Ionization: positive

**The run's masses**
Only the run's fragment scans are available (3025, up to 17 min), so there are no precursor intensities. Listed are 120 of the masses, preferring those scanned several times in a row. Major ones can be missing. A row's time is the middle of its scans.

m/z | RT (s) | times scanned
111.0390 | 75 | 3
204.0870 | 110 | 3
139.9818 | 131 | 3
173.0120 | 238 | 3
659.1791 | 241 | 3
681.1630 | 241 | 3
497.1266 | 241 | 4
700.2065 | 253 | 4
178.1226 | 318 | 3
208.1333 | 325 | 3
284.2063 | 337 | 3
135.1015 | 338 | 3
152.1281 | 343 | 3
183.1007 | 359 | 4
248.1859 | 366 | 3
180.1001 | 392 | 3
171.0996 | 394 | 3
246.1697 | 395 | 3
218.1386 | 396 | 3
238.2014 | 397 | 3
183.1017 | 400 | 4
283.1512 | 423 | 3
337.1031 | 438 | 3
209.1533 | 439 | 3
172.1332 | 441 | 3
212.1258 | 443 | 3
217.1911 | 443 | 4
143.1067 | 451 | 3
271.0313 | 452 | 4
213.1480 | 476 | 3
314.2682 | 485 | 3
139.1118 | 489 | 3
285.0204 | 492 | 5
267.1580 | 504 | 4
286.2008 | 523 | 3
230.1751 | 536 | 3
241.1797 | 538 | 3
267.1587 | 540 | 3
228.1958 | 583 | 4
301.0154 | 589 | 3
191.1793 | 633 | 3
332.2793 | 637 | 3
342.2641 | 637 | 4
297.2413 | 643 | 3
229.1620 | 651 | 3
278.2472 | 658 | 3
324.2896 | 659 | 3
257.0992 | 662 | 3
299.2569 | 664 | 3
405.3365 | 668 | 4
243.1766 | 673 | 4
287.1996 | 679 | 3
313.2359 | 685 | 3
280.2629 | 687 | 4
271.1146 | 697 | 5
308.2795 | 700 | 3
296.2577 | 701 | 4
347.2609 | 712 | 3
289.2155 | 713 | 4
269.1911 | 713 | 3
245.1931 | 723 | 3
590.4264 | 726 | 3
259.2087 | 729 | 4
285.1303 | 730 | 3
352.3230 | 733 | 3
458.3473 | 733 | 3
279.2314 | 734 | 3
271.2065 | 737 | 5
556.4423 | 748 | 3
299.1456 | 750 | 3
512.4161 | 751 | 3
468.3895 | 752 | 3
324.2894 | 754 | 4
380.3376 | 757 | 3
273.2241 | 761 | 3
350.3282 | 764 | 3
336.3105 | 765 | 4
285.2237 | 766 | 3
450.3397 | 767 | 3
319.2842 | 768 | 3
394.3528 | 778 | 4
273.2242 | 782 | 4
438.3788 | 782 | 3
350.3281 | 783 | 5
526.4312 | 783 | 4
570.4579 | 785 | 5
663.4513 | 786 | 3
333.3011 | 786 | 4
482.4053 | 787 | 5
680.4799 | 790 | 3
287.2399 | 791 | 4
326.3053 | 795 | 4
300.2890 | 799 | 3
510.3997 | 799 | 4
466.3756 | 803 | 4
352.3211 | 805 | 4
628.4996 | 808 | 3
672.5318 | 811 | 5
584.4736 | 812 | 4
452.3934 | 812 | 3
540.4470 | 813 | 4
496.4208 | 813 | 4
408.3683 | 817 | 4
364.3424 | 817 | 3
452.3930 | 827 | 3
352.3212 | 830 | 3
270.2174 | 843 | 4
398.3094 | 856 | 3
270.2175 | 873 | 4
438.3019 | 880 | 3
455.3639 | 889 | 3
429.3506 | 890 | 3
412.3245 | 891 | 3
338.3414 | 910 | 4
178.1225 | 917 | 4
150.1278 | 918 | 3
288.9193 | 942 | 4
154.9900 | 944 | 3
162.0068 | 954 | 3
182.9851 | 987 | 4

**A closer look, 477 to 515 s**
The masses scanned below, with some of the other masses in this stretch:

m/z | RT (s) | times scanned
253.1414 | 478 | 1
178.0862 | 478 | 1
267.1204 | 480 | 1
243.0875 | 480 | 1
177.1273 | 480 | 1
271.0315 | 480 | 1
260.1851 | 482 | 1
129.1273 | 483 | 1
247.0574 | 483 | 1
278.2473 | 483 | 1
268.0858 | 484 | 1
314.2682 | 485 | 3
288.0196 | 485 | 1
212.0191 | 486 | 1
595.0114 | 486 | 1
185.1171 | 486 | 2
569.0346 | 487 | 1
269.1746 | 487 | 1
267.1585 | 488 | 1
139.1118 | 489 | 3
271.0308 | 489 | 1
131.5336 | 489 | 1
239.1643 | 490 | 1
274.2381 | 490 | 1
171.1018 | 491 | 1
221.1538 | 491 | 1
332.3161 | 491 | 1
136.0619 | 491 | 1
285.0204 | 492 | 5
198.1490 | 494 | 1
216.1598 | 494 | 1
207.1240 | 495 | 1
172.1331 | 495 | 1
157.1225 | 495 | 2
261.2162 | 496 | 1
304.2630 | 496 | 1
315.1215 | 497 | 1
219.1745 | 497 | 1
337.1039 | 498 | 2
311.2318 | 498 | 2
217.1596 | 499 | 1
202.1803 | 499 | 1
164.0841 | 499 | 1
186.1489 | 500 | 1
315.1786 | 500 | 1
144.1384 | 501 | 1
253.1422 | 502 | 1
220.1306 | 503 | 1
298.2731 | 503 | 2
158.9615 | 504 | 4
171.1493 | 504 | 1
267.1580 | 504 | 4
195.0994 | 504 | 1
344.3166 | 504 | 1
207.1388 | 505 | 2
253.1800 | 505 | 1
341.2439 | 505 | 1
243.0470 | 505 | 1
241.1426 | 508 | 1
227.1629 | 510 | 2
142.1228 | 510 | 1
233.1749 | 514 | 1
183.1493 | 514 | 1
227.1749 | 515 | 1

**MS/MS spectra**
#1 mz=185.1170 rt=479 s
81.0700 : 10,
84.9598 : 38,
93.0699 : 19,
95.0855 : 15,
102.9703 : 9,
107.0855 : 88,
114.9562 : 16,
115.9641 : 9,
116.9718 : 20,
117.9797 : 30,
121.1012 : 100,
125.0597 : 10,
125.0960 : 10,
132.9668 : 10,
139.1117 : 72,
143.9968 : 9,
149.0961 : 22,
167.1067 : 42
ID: Composition C10H17O3+; not identified further.
Peaks:
81.0700: C6H9+
93.0699: C7H9+ loss of C3H8O3
95.0855: C7H11+ loss of C3H6O3
107.0855: C8H11+ loss of C2H6O3
121.1012: C9H13+ loss of CH2O2 + H2O
125.0597: C7H9O2+ loss of C3H8O
125.0960: C8H13O+ loss of C2H4O2
139.1117: C9H15O+ loss of CH2O2
149.0961: C10H13O+ loss of 2 H2O
167.1067: C10H15O2+ loss of H2O

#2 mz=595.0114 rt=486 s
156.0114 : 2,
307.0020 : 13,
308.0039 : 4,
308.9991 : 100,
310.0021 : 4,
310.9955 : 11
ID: Formula candidates: C23H16O17P+, score 0.13. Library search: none.

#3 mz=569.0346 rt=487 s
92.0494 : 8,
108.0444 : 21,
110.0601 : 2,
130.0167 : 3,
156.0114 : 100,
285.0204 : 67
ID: Composition C20H19Cl2N8O4S2+; not identified further. Likely class: Benzene and substituted derivatives.
Peaks:
92.0494: C6H6N+
108.0444: C6H6NO+

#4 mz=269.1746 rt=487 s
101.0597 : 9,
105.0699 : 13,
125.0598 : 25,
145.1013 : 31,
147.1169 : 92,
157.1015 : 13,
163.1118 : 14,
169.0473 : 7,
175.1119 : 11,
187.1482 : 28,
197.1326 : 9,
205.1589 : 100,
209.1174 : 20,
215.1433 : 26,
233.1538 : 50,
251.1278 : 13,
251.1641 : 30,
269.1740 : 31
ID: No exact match. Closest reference: 5,8-Dihydroxy-3,5,8-trimethyl-4a,5,6,7,7a,8,9,9a-octahydroazuleno[6,5-b]furan-2(4H)-one, CC1=C2CC3C(CCC3(C)O)C(C)(O)CC2OC1=O ([M+H]+ 267.1591), shifted by +2.0157 (+H2). Ion C15H25O4+, neutral C15H24O4. Treat the relationship as a lead only.
Peaks:
105.0699: C8H9+
125.0598: C7H9O2+
145.1013: C11H13+
147.1169: C11H15+
157.1015: C12H13+
163.1118: C11H15O+
175.1119: C12H15O+
187.1482: C14H19+
197.1326: C15H17+
205.1589: C14H21O+ loss of CH2O2 + H2O
215.1433: C15H19O+ loss of 3 H2O
233.1538: C15H21O2+ loss of 2 H2O
251.1641: C15H23O3+ loss of H2O
269.1740: C15H25O4+ (precursor)

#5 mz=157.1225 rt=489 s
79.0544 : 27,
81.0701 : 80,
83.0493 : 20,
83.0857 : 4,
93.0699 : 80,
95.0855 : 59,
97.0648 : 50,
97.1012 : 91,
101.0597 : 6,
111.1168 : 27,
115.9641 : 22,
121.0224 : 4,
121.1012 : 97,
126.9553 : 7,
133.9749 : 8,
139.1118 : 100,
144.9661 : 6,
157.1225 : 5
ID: Ion C9H17O2+, likely [M+H]+ of C9H16O2; structure open. Likely class: Lactones.
Peaks:
79.0544: C6H7+
81.0701: C6H9+ loss of C3H8O2
83.0493: C5H7O+ loss of C4H10O
83.0857: C6H11+ loss of C3H6O2
93.0699: C7H9+
95.0855: C7H11+ loss of C2H6O2
97.0648: C6H9O+ loss of C3H8O
97.1012: C7H13+ loss of C2H4O2
101.0597: C5H9O2+ loss of C4H8
111.1168: C8H15+ loss of CH2O2
121.1012: C9H13+ loss of 2 H2O
139.1118: C9H15O+ loss of H2O
157.1225: C9H17O2+ (precursor)
Chance of each structure for C9H16O2 [M+H]+:
Delta-nonalactone, CCCCC1CCCC(=O)O1 0.31
-Nonanolactone, CCCCCC1CCC(=O)O1 0.10
3-Methyl-4-octanolide, CCCCC1OC(=O)CC1C 0.03
none of these 0.56

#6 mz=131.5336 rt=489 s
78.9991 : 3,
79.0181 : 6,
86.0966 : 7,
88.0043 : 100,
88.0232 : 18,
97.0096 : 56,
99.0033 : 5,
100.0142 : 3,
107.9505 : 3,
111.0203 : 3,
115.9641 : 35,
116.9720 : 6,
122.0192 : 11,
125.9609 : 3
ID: No formula scored well. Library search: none.

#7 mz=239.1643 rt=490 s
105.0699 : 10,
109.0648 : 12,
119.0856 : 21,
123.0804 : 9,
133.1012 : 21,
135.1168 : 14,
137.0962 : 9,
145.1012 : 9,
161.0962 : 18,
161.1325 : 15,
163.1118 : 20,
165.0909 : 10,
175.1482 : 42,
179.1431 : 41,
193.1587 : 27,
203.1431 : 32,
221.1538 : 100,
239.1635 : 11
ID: Composition C14H23O3+; not identified further.
Peaks:
105.0699: C8H9+
109.0648: C7H9O+
119.0856: C9H11+
123.0804: C8H11O+
133.1012: C10H13+
135.1168: C10H15+
137.0962: C9H13O+
145.1012: C11H13+
161.0962: C11H13O+
161.1325: C12H17+ loss of C2H6O3
163.1118: C11H15O+ loss of C3H8O2
165.0909: C10H13O2+ loss of C4H10O
175.1482: C13H19+ loss of CH2O2 + H2O
179.1431: C12H19O+ loss of C2H4O2
193.1587: C13H21O+ loss of CH2O2
203.1431: C14H19O+ loss of 2 H2O
221.1538: C14H21O2+ loss of H2O
239.1635: C14H23O3+ (precursor)

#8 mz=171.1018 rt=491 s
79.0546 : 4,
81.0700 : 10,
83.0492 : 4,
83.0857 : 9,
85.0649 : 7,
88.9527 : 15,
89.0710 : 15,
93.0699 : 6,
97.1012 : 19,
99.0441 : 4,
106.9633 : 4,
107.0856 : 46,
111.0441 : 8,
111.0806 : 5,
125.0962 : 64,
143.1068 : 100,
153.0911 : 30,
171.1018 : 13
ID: Composition C9H15O3+; not identified further.
Peaks:
79.0546: C6H7+ loss of C3H8O3
81.0700: C6H9+ loss of C3H6O3
83.0492: C5H7O+ loss of C4H8O2
83.0857: C6H11+ loss of C3H4O3
85.0649: C5H9O+ loss of C4H6O2
93.0699: C7H9+ loss of C2H6O3
97.1012: C7H13+ loss of C2H2O3
99.0441: C5H7O2+ loss of C4H8O
107.0856: C8H11+ loss of CH2O2 + H2O
111.0441: C6H7O2+ loss of C3H8O
111.0806: C7H11O+ loss of C2H4O2
125.0962: C8H13O+ loss of CH2O2
143.1068: C8H15O2+ loss of CO
153.0911: C9H13O2+ loss of H2O
171.1018: C9H15O3+ (precursor)

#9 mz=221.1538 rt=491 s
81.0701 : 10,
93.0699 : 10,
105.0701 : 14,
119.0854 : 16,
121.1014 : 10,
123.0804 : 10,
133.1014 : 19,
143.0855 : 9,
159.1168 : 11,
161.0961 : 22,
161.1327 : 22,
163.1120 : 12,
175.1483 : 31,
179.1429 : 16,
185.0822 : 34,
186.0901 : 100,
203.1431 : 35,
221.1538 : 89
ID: Composition C14H21O2+; not identified further. This ion alone may not settle the call.
Peaks:
81.0701: C6H9+
93.0699: C7H9+
105.0701: C8H9+
119.0854: C9H11+
121.1014: C9H13+
123.0804: C8H11O+ loss of C6H10O
133.1014: C10H13+ loss of C4H8O2
143.0855: C11H11+
159.1168: C12H15+ loss of C2H6O2
161.0961: C11H13O+ loss of C3H8O
161.1327: C12H17+ loss of C2H4O2
163.1120: C11H15O+ loss of C3H6O
175.1483: C13H19+ loss of CH2O2
179.1429: C12H19O+ loss of C2H2O
203.1431: C14H19O+ loss of H2O
221.1538: C14H21O2+ (precursor)

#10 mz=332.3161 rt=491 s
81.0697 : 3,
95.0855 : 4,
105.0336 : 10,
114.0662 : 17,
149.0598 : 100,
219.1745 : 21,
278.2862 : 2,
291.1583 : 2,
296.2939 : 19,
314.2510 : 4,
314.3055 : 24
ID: Ion C19H42NO3+, likely [M+H]+ of C19H41NO3; structure open.

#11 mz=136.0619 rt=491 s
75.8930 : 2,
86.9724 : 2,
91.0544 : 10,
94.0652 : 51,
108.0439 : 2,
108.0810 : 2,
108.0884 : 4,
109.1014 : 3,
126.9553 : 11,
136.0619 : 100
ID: Best ion formula, uncertain: C5H6N5+.

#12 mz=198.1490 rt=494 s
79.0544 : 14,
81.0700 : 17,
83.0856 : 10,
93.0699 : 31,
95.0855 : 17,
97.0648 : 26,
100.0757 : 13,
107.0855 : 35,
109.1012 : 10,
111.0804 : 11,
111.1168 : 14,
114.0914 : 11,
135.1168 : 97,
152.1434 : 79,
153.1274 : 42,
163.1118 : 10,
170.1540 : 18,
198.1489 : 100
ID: Composition C11H20NO2+; not identified further.
Peaks:
79.0544: C6H7+
81.0700: C6H9+
83.0856: C6H11+
93.0699: C7H9+
95.0855: C7H11+
97.0648: C6H9O+
100.0757: C5H10NO+ loss of C6H10O
107.0855: C8H11+ loss of C3H9NO2
109.1012: C8H13+ loss of C3H7NO2
111.0804: C7H11O+ loss of C4H9NO
111.1168: C8H15+ loss of C3H5NO2
114.0914: C6H12NO+ loss of C5H8O
135.1168: C10H15+ loss of CH5NO2
152.1434: C10H18N+ loss of CH2O2
153.1274: C10H17O+ loss of CH3NO
163.1118: C11H15O+ loss of H2O + NH3
170.1540: C10H20NO+ loss of CO
198.1489: C11H20NO2+ (precursor)

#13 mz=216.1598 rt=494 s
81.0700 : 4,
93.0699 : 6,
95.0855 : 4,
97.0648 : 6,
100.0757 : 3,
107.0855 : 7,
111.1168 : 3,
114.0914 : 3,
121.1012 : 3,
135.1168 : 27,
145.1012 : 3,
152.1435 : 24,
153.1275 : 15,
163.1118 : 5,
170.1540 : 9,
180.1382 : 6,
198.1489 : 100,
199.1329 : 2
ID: Ion C11H22NO3+, likely [M+H]+ of C11H21NO3; structure open.
Peaks:
93.0699: C7H9+
97.0648: C6H9O+
107.0855: C8H11+
135.1168: C10H15+
152.1435: C10H18N+ loss of CH2O2 + H2O
153.1275: C10H17O+ loss of CH5NO2
163.1118: C11H15O+ loss of 2 H2O + NH3
170.1540: C10H20NO+ loss of CH2O2
180.1382: C11H18NO+ loss of 2 H2O
198.1489: C11H20NO2+ loss of H2O
Chance of each structure for C11H21NO3 [M+H]+:
11-amino-11-oxoundecanoic acid, NC(=O)CCCCCCCCCC(=O)O (in silico) 0.19
11-amino-2-oxoundecanoic acid, NCCCCCCCCCC(=O)C(=O)O 0.03
none of these 0.78

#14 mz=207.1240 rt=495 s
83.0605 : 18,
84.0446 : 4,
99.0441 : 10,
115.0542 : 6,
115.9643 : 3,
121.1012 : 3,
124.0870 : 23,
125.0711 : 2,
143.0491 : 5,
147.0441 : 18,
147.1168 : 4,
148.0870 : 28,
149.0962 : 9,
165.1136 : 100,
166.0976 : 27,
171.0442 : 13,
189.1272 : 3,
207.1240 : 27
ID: Ion C10H15N4O+, likely [M+H]+ of C10H14N4O; structure open.
Peaks:
83.0605: C4H7N2+
124.0870: C6H10N3+ loss of C4H5NO
148.0870: C8H10N3+ loss of C2H5NO
165.1136: C8H13N4+ loss of C2H2O
166.0976: C8H12N3O+ loss of C2H3N
207.1240: C10H15N4O+ (precursor)

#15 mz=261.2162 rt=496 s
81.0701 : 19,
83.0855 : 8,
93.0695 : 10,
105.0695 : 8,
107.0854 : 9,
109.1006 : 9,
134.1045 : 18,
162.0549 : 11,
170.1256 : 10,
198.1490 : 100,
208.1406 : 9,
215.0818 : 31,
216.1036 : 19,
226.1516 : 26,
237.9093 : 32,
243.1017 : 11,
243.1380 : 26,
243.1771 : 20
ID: Composition C13H29N2O3+; not identified further. This scan alone may not settle the call.

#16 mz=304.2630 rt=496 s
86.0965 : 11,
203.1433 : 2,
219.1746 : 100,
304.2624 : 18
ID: Ion C20H34NO+, likely [M+H]+ of C20H33NO; structure open.
Peaks:
86.0965: C5H12N+
219.1746: C15H23O+ loss of C5H11N
304.2624: C20H34NO+ (precursor)
Chance of each structure for C20H33NO [M+H]+:
2,6-ditert-butyl-4-(piperidin-1-ylmethyl)phenol, CC(C)(C)c1cc(CN2CCCCC2)cc(C(C)(C)C)c1O 0.39
2,6-ditert-butyl-4-[(cyclopentylamino)methyl]phenol, CC(C)(C)c1cc(CNC2CCCC2)cc(C(C)(C)C)c1O 0.04
none of these 0.57

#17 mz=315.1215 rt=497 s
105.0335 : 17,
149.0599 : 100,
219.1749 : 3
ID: [M+H]+ of C18H18O5; best candidate, uncertain: Diethylene glycol dibenzoate, O=C(OCCOCCOC(=O)c1ccccc1)c1ccccc1.
Peaks:
105.0335: C7H5O+
149.0599: C9H9O2+
Chance of each structure for C18H18O5 [M+H]+:
Diethylene glycol dibenzoate, O=C(OCCOCCOC(=O)c1ccccc1)c1ccccc1 0.68
none of these 0.32

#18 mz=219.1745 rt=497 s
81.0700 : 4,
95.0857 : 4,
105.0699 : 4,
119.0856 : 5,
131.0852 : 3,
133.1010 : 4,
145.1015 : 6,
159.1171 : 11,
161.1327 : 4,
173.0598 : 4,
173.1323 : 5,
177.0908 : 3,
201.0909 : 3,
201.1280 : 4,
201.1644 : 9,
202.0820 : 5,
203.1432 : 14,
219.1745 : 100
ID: Composition C15H23O+; not identified further.
Peaks:
81.0700: C6H9+
95.0857: C7H11+
105.0699: C8H9+
119.0856: C9H11+
131.0852: C10H11+ loss of C5H12O
133.1010: C10H13+ loss of C5H10O
145.1015: C11H13+ loss of C4H10O
159.1171: C12H15+ loss of C3H8O
161.1327: C12H17+ loss of C3H6O
173.1323: C13H17+ loss of C2H6O
201.1644: C15H21+ loss of H2O
203.1432: C14H19O+ loss of CH4
219.1745: C15H23O+ (precursor)

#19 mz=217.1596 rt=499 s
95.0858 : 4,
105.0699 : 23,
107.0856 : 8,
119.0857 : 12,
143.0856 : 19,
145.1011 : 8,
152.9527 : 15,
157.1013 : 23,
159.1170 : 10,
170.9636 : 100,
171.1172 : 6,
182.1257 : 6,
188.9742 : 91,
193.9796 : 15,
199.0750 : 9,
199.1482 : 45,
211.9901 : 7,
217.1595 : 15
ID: Best ion formula, uncertain: C15H21O+. Some main peaks are unassigned, so the spectrum may be mixed.

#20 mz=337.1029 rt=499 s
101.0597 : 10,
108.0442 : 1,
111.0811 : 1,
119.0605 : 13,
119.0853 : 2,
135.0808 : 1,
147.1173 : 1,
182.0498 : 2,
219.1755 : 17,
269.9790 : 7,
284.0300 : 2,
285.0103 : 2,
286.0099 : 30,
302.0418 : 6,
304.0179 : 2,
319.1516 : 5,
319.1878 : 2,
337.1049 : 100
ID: Elutes with scan 17, and the two masses fit one molecule, C18H18O5, as [M+H]+ there and [M+Na]+ here. From this scan alone: Fragments with one fitting formula: 119.0853 C9H11+, 119.0605 C7H7N2+. No formula scored well. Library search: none.

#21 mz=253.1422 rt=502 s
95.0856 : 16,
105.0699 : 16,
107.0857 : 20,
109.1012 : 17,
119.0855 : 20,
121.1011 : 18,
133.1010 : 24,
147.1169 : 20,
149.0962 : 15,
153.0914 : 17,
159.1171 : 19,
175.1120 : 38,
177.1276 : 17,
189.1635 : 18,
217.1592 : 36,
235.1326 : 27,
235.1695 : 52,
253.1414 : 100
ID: Neutral losses: H2O to 235.1326, C5H8O4 to 121.1011, C6H10O4 to 107.0857. Fragments with one fitting formula: 159.1171 C12H15+, 147.1169 C11H15+, 133.1010 C10H13+, 121.1011 C9H13+, 119.0855 C9H11+, 109.1012 C8H13+, 107.0857 C8H11+, 105.0699 C8H9+, 95.0856 C7H11+. No formula scored well. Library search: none.

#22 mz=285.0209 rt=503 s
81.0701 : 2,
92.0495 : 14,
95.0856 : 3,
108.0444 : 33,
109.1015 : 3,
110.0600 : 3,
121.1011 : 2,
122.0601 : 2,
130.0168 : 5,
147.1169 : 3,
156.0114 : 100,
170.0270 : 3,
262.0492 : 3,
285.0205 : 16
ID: C10H9ClN4O2S, [M+H]+: Sulfachloropyridazine or an isomer (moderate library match). c1cc(Cl)nnc1NS(=O)(=O)c1ccc(N)cc1. Compound class: Benzenoids > Benzene and substituted derivatives.
Peaks:
92.0495: C6H6N+
108.0444: C6H6NO+
110.0600: C6H8NO+
130.0168: C4H5ClN3+
156.0114: C6H6NO2S+
285.0205: C10H10ClN4O2S+ (precursor)

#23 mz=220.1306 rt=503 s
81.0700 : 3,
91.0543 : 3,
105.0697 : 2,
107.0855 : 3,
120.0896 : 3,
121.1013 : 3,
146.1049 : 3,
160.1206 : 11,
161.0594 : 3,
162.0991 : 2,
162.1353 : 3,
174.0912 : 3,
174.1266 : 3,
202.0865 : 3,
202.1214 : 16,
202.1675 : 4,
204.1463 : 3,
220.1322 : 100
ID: Best ion formula, uncertain: C11H19NNaO2+. This ion alone may not settle the call.

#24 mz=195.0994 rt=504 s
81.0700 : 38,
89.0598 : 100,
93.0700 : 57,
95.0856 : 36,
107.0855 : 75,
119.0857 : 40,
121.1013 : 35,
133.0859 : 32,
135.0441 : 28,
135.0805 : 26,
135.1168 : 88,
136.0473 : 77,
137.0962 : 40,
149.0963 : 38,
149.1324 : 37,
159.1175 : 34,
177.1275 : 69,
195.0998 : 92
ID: Best ion formula, uncertain: C9H16NaO3+.
Peaks:
81.0700: C6H9+
89.0598: C4H9O2+
93.0700: C7H9+
95.0856: C7H11+
107.0855: C8H11+
119.0857: C9H11+
121.1013: C9H13+
133.0859: C6H13O3+ loss of C3H3Na
135.0805: C9H11O+
137.0962: C9H13O+
195.0998: C9H16NaO3+ (precursor)

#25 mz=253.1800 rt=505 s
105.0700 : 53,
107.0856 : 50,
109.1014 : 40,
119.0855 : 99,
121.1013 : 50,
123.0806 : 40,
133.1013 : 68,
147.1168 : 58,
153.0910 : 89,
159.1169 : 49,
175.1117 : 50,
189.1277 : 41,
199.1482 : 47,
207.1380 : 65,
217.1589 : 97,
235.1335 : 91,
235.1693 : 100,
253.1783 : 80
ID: Composition C15H25O3+; not identified further.
Peaks:
105.0700: C8H9+
107.0856: C8H11+
109.1014: C8H13+
119.0855: C9H11+
121.1013: C9H13+
123.0806: C8H11O+
133.1013: C10H13+
147.1168: C11H15+
153.0910: C9H13O2+
159.1169: C12H15+
175.1117: C12H15O+
189.1277: C13H17O+
199.1482: C15H19+ loss of 3 H2O
207.1380: C13H19O2+ loss of C2H6O
217.1589: C15H21O+ loss of 2 H2O
235.1693: C15H23O2+ loss of H2O
253.1783: C15H25O3+ (precursor)

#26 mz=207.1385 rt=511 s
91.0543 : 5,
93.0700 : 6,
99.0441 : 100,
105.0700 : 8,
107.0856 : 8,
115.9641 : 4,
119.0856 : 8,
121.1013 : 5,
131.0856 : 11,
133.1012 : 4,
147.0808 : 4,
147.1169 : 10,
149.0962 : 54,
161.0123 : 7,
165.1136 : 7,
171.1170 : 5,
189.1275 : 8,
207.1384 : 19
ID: Composition C13H19O2+; not identified further.
Peaks:
91.0543: C7H7+
93.0700: C7H9+
99.0441: C5H7O2+
105.0700: C8H9+
107.0856: C8H11+
119.0856: C9H11+ loss of C4H8O2
121.1013: C9H13+ loss of C4H6O2
131.0856: C10H11+ loss of C3H8O2
133.1012: C10H13+ loss of C3H6O2
147.1169: C11H15+ loss of C2H4O2
149.0962: C10H13O+ loss of C3H6O
171.1170: C13H15+ loss of 2 H2O
189.1275: C13H17O+ loss of H2O
207.1384: C13H19O2+ (precursor)

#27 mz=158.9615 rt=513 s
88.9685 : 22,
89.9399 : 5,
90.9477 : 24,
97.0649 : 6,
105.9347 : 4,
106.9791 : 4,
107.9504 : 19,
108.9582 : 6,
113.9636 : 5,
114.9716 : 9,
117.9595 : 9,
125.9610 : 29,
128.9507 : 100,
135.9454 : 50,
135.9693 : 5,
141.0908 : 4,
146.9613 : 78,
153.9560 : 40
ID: Reads as salt cluster ion.

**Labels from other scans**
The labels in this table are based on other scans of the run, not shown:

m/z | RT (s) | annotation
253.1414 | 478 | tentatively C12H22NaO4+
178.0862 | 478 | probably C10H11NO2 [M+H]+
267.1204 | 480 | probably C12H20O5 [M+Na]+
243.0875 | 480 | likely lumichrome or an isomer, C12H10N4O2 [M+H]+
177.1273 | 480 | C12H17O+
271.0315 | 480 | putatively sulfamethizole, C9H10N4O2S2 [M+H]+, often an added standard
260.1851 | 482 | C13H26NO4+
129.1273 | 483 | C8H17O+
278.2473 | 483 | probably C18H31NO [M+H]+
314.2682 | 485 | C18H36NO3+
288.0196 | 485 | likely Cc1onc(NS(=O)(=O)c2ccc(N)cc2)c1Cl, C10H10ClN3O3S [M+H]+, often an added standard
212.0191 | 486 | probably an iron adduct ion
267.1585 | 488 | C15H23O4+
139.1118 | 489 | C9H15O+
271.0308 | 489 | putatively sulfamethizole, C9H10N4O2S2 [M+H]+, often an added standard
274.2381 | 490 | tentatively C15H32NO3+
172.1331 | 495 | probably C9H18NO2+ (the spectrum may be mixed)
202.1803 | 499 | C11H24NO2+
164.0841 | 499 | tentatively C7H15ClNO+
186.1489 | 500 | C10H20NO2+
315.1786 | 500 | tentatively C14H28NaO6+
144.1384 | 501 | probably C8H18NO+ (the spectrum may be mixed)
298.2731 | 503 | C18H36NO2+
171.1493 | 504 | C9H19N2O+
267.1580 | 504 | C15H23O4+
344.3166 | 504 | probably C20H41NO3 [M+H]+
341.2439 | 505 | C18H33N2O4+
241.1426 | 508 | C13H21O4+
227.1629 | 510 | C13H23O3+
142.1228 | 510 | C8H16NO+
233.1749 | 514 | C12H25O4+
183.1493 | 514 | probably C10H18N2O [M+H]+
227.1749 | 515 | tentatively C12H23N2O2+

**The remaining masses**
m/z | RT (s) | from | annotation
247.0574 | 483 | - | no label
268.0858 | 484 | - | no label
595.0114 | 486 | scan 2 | no label
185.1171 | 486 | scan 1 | C10H17O3+
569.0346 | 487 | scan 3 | C20H19Cl2N8O4S2+
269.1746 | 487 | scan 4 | probably C15H24O4 [M+H]+
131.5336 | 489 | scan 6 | no label
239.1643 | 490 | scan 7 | C14H23O3+
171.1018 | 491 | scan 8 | C9H15O3+
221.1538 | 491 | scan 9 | probably C14H21O2+
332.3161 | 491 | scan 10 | probably C19H41NO3 [M+H]+
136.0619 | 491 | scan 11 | tentatively C5H6N5+
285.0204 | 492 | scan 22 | tentatively Sulfachloropyridazine or an isomer, C10H9ClN4O2S [M+H]+, often an added standard
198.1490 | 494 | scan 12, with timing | probably [M+H-H2O]+ of the molecule that gives 216.1598 (C11H21NO3)
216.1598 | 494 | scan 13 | probably C11H21NO3 [M+H]+
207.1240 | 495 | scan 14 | probably C10H14N4O [M+H]+
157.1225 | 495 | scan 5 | probably C9H16O2 [M+H]+
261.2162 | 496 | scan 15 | probably C13H29N2O3+
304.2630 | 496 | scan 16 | probably C20H33NO [M+H]+
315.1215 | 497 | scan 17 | tentatively Diethylene glycol dibenzoate, C18H18O5 [M+H]+, usually a lab contaminant
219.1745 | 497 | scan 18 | C15H23O+
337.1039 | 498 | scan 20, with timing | probably [M+Na]+ of the molecule that gives 315.1215 (tentatively Diethylene glycol dibenzoate), usually a lab contaminant
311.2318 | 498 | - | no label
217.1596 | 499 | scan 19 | tentatively C15H21O+ (the spectrum may be mixed)
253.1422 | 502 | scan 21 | no label
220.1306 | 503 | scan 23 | tentatively C11H19NNaO2+
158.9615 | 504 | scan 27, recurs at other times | probably a salt cluster ion (perhaps background, or a peak's tail)
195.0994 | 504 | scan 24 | tentatively C9H16NaO3+
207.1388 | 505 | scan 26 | C13H19O2+
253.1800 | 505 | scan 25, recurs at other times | C15H25O3+ (perhaps background, or a peak's tail)
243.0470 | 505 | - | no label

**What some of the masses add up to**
- At 494 s, 2 masses probably come from one molecule, C11H21NO3: 216.1598 [M+H]+ and 198.1490 [M+H-H2O]+.
- At 497 s, 2 masses probably come from one molecule, tentatively Diethylene glycol dibenzoate (C18H18O5), usually a lab contaminant: 315.1215 [M+H]+ and 337.1039 [M+Na]+.